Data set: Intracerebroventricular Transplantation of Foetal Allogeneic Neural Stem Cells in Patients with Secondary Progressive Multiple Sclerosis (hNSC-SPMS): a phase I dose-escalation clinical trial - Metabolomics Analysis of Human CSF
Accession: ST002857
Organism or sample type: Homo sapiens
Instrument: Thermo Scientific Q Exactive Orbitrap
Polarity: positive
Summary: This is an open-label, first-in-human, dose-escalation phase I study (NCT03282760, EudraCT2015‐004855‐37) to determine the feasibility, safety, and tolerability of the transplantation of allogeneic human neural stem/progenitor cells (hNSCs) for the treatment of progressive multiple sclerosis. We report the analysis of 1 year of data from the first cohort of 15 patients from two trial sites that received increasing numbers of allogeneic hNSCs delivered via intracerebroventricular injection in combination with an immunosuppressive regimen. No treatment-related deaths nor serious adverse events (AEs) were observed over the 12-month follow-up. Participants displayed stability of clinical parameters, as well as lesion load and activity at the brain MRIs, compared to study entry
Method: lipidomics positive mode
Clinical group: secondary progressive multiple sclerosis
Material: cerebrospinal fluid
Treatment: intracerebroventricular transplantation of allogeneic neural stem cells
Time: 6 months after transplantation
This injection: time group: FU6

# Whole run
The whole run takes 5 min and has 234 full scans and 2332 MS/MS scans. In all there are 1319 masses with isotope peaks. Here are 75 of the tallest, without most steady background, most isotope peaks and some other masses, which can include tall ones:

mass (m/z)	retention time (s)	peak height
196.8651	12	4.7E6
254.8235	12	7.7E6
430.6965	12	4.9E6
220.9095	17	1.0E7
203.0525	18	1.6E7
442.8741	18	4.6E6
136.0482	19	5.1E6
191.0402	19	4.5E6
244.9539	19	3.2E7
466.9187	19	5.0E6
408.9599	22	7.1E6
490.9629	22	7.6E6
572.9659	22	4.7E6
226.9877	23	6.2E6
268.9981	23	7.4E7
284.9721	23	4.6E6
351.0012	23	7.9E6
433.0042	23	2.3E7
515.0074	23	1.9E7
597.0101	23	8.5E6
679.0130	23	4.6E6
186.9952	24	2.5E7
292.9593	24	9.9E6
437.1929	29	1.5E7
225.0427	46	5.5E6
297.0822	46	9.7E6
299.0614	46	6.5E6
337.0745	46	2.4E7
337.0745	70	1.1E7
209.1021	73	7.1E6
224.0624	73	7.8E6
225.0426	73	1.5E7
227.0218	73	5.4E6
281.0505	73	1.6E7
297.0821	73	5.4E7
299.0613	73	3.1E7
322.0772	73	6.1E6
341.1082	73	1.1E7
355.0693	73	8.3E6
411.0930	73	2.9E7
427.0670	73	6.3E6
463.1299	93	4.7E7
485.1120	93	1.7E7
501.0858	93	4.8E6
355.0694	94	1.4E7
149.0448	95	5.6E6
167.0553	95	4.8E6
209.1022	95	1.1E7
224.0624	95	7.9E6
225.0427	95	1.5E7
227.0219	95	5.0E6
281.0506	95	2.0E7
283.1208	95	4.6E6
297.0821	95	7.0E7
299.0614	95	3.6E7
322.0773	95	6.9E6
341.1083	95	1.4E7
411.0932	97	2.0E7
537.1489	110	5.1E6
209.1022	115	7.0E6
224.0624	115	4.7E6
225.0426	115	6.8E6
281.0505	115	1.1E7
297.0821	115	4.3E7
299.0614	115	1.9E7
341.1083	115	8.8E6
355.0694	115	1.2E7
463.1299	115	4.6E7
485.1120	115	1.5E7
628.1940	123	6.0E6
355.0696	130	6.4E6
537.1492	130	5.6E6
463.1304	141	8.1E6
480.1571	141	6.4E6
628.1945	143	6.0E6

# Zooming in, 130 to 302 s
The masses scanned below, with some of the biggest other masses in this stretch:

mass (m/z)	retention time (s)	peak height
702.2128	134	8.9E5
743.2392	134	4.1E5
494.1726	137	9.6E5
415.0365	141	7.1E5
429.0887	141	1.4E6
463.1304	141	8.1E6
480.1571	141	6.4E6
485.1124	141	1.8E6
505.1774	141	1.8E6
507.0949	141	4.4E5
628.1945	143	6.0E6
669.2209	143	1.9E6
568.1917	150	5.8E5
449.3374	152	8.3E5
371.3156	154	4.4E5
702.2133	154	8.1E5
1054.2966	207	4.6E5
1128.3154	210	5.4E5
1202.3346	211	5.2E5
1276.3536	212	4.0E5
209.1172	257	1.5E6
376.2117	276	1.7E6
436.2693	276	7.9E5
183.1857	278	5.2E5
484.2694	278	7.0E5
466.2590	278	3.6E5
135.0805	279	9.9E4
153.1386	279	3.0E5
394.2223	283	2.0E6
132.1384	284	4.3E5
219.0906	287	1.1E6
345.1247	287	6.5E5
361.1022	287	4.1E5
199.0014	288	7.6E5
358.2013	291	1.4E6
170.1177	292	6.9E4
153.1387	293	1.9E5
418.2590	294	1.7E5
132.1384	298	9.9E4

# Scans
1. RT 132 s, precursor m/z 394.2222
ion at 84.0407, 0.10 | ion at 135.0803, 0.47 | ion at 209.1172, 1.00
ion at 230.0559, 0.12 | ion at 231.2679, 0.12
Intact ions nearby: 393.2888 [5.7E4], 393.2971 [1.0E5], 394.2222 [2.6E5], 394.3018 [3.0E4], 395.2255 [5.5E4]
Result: [M+NH4]+ of C21H28O6, probably Bisphenol A bis(2,3-dihydroxypropyl) ether, CC(C)(c1ccc(OCC(O)CO)cc1)c1ccc(OCC(O)CO)cc1. (p = 0.89). Likely class: Benzene and substituted derivatives.
Ranked candidates for C21H28O6 [M+NH4]+:
  Bisphenol A bis(2,3-dihydroxypropyl) ether, CC(C)(c1ccc(OCC(O)CO)cc1)c1ccc(OCC(O)CO)cc1 (89%)
  something else (11%)
Annotated peaks:
  135.0803 = C9H11O+
  209.1172 = C12H17O3+ from *C(C)(C)c1ccc(OCC(O)CO)cc1

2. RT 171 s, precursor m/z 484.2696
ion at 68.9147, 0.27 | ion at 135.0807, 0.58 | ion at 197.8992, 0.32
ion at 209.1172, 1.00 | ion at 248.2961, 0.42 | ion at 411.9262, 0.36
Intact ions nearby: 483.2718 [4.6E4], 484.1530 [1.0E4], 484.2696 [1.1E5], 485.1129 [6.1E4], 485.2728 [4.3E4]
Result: C28H38NO6+; most likely C28H34O6 as [M+NH4]+. No structure assigned. (p = 0.92). Likely class: Benzene and substituted derivatives. A better scan would help confirm this.
Ranked candidates for C28H34O6 [M+NH4]+:
  CC(C)(c1ccc(OCC(O)CO)cc1)c1ccc(OCC(O)COCc2ccccc2)cc1 (in silico) (20%)
  something else (80%)
Annotated peaks:
  135.0807 = C9H11O+
  209.1172 = C12H17O3+

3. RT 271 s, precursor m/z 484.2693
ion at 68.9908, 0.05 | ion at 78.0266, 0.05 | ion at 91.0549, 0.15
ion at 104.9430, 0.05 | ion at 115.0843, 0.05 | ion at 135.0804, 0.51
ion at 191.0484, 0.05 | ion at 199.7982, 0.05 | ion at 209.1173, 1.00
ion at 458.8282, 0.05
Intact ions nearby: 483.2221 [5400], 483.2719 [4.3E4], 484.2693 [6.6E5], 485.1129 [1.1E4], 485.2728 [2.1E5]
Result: C28H38NO6+; most likely C28H34O6 as [M+NH4]+. No structure assigned. (p = 0.97). Likely class: Benzene and substituted derivatives.
Ranked candidates for C28H34O6 [M+NH4]+:
  CC(C)(c1ccc(OCC(O)CO)cc1)c1ccc(OCC(O)COCc2ccccc2)cc1 (in silico) (22%)
  something else (78%)
Annotated peaks:
  91.0549 = C7H7+
  135.0804 = C9H11O+
  209.1173 = C12H17O3+

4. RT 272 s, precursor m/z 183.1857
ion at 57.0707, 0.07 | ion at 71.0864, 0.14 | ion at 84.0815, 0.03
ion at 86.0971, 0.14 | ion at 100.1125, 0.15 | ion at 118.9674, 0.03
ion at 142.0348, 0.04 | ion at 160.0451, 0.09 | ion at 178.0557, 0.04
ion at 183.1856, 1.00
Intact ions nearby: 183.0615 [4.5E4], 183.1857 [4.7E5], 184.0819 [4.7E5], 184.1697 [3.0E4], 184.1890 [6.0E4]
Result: The ion is C11H23N2+. (p = 0.99).
Annotated peaks:
  57.0707 = C4H9+
  71.0864 = C5H11+
  84.0815 = C5H10N+
  86.0971 = C5H12N+
  100.1125 = C6H14N+
  183.1856 = C11H23N2+ precursor

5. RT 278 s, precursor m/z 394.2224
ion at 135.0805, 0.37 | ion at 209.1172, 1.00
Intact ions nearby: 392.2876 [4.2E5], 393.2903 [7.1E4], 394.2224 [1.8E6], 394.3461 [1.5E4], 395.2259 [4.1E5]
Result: Bisphenol A bis(2,3-dihydroxypropyl) ether, CC(C)(c1ccc(OCC(O)CO)cc1)c1ccc(OCC(O)CO)cc1; C21H28O6, [M+NH4]+. No standard was run. (p = 0.93). Likely class: Benzene and substituted derivatives.
Ranked candidates for C21H28O6 [M+NH4]+:
  Bisphenol A bis(2,3-dihydroxypropyl) ether, CC(C)(c1ccc(OCC(O)CO)cc1)c1ccc(OCC(O)CO)cc1 (93%)
  something else (7%)
Annotated peaks:
  135.0805 = C9H11O+
  209.1172 = C12H17O3+ from *C(C)(C)c1ccc(OCC(O)CO)cc1

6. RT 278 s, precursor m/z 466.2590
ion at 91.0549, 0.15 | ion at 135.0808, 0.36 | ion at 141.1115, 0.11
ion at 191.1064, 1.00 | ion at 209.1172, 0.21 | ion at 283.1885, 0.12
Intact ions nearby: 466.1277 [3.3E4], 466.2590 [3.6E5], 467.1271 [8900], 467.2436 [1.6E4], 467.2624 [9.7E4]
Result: C28H36NO5+; most likely C28H32O5 as [M+NH4]+. No structure assigned. (p = 0.92). Likely class: Benzene and substituted derivatives.
Ranked candidates for C28H32O5 [M+NH4]+:
  CC(C)(c1ccc(OCC(O)COCc2ccccc2)cc1)c1ccc(OCC2CO2)cc1 (in silico) (19%)
  something else (81%)
Annotated peaks:
  91.0549 = C7H7+
  135.0808 = C9H11O+
  191.1064 = C12H15O2+
  209.1172 = C12H17O3+

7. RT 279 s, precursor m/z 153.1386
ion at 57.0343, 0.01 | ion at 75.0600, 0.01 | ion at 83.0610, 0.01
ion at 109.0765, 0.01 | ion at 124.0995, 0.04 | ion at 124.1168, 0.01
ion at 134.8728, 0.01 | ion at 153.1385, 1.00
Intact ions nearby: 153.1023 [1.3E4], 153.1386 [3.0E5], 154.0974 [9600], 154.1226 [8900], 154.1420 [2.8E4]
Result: The ion is C9H17N2+. (p = 1.00).
Annotated peaks:
  83.0610 = C4H7N2+
  109.0765 = C6H9N2+
  153.1385 = C9H17N2+ precursor

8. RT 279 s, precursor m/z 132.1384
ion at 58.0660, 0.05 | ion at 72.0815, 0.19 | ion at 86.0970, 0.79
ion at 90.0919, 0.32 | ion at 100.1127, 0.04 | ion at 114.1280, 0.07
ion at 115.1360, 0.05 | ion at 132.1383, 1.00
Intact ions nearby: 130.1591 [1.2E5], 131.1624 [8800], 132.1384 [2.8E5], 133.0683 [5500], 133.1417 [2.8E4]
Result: The ion is C7H18NO+. (p = 1.00). Likely class: Organonitrogen compounds.
Annotated peaks:
  58.0660 = C3H8N+
  72.0815 = C4H10N+
  86.0970 = C5H12N+
  90.0919 = C4H12NO+
  100.1127 = C6H14N+
  114.1280 = C7H16N+
  132.1383 = C7H18NO+ precursor

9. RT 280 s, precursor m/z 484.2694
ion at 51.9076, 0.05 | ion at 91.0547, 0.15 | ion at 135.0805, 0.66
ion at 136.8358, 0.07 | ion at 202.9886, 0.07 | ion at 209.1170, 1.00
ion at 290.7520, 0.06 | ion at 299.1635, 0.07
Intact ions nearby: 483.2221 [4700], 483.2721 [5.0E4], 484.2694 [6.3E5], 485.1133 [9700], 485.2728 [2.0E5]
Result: C28H38NO6+; most likely C28H34O6 as [M+NH4]+. No structure assigned. (p = 0.99). Likely class: Benzene and substituted derivatives.
Ranked candidates for C28H34O6 [M+NH4]+:
  CC(C)(c1ccc(OCC(O)CO)cc1)c1ccc(OCC(O)COCc2ccccc2)cc1 (in silico) (22%)
  something else (78%)
Annotated peaks:
  91.0547 = C7H7+
  135.0805 = C9H11O+
  209.1170 = C12H17O3+
  299.1635 = C19H23O3+

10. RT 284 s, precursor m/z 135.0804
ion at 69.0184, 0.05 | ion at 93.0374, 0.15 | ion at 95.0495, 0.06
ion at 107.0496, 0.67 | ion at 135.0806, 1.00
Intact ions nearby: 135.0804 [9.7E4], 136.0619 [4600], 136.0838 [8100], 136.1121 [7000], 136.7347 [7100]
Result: The ion is C9H11O+. (p = 1.00).
Ranked candidates:
  1-phenoxypropan-2-ol, CC(O)COc1ccccc1 as [M+H-H2O]+ (15%)
  anol, CC=Cc1ccc(O)cc1 as [M+H]+ (5%)
  something else (80%)
Annotated peaks:
  95.0495 = C6H7O+
  107.0496 = C7H7O+
  135.0806 = C9H11O+ precursor

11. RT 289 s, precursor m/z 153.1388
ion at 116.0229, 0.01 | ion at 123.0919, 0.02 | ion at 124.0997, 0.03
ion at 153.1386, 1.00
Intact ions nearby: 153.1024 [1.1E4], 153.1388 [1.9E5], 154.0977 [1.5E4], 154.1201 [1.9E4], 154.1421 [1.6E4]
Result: The ion is C9H17N2+. (p = 0.99).
Annotated peaks:
  123.0919 = C7H11N2+
  153.1386 = C9H17N2+ precursor

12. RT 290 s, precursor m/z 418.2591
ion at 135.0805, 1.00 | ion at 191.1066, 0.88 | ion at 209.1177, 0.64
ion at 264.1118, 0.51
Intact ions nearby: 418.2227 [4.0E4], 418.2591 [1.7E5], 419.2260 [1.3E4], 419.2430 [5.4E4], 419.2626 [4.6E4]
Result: The ion is C24H36NO5+. (p = 0.92).
Annotated peaks:
  135.0805 = C9H11O+
  191.1066 = C12H15O2+
  209.1177 = C12H17O3+

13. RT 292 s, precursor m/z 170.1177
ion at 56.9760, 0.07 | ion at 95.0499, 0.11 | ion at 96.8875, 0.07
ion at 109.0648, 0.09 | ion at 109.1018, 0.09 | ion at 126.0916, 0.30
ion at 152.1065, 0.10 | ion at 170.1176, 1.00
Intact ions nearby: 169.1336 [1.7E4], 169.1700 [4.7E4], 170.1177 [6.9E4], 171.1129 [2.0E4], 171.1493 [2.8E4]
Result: The ion is C9H16NO2+. (p = 0.99).
Annotated peaks:
  95.0499 = C6H7O+
  109.0648 = C7H9O+
  109.1018 = C8H13+
  126.0916 = C7H12NO+
  152.1065 = C9H14NO+
  170.1176 = C9H16NO2+ precursor

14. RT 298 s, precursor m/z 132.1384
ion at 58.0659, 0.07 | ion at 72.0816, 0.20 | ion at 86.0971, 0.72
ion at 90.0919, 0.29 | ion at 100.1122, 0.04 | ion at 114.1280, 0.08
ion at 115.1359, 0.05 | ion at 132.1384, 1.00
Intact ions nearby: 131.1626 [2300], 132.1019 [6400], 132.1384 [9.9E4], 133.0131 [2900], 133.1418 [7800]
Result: C7H18NO+; most likely C7H17NO as [M+H]+. No structure assigned. (p = 0.79). Likely class: Organonitrogen compounds.
Ranked candidates for C7H17NO [M+H]+:
  N-methyl-N-propylpropan-1-amine oxide, CCC[N+](C)([O-])CCC (in silico) (13%)
  something else (87%)
Annotated peaks:
  58.0659 = C3H8N+
  72.0816 = C4H10N+
  86.0971 = C5H12N+
  90.0919 = C4H12NO+
  100.1122 = C6H14N+
  114.1280 = C7H16N+
  132.1384 = C7H18NO+ precursor

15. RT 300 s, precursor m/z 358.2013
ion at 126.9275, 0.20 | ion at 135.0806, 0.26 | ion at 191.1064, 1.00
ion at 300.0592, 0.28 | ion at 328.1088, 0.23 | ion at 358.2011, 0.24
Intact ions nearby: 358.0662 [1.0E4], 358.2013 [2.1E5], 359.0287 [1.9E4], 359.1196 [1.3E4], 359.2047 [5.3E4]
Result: The ion is C21H28NO4+. (p = 0.97).
Annotated peaks:
  135.0806 = C9H11O+
  191.1064 = C12H15O2+
  358.2011 = C21H28NO4+ precursor

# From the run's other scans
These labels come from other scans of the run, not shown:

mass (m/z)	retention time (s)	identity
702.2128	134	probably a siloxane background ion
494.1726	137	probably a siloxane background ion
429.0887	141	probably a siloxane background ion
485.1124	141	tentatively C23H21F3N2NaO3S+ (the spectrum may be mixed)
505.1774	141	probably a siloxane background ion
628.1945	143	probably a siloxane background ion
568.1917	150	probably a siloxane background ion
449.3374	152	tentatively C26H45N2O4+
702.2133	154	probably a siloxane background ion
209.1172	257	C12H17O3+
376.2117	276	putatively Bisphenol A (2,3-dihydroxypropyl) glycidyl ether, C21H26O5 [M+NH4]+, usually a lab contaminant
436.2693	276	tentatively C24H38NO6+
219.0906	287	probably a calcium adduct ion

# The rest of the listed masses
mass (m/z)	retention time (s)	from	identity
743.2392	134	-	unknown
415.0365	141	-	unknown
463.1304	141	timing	probably [M+H]+ of the molecule that gives 485.1124 (tentatively C23H21F3N2O3S)
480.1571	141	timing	probably [M+NH4]+ of the molecule that gives 485.1124 (tentatively C23H21F3N2O3S)
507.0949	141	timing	probably [M+2Na-H]+ of the molecule that gives 485.1124 (tentatively C23H21F3N2O3S)
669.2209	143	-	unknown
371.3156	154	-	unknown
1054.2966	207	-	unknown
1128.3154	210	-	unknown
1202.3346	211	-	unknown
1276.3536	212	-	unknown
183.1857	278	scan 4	C11H23N2+
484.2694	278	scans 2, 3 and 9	probably C28H34O6 [M+NH4]+
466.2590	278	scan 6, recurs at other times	probably C28H32O5 [M+NH4]+ (perhaps background, or a peak's tail)
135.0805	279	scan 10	C9H11O+
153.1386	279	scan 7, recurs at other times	C9H17N2+ (perhaps background, or a peak's tail)
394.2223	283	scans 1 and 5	likely Bisphenol A bis(2,3-dihydroxypropyl) ether, C21H28O6 [M+NH4]+, usually a lab contaminant
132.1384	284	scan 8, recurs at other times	C7H18NO+ (perhaps background, or a peak's tail)
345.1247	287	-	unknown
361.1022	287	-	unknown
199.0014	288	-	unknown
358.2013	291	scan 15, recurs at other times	C21H28NO4+ (perhaps background, or a peak's tail)
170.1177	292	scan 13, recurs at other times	C9H16NO2+ (perhaps background, or a peak's tail)
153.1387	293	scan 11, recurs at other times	C9H17N2+ (perhaps background, or a peak's tail)
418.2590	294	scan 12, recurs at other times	C24H36NO5+ (perhaps background, or a peak's tail)
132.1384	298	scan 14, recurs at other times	probably C7H17NO [M+H]+ (perhaps background, or a peak's tail)

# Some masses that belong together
- At 141 s, 4 masses probably come from one molecule, C23H21F3N2O3S: 485.1124 [M+Na]+, 463.1304 [M+H]+, 480.1571 [M+NH4]+ and 507.0949 [M+2Na-H]+.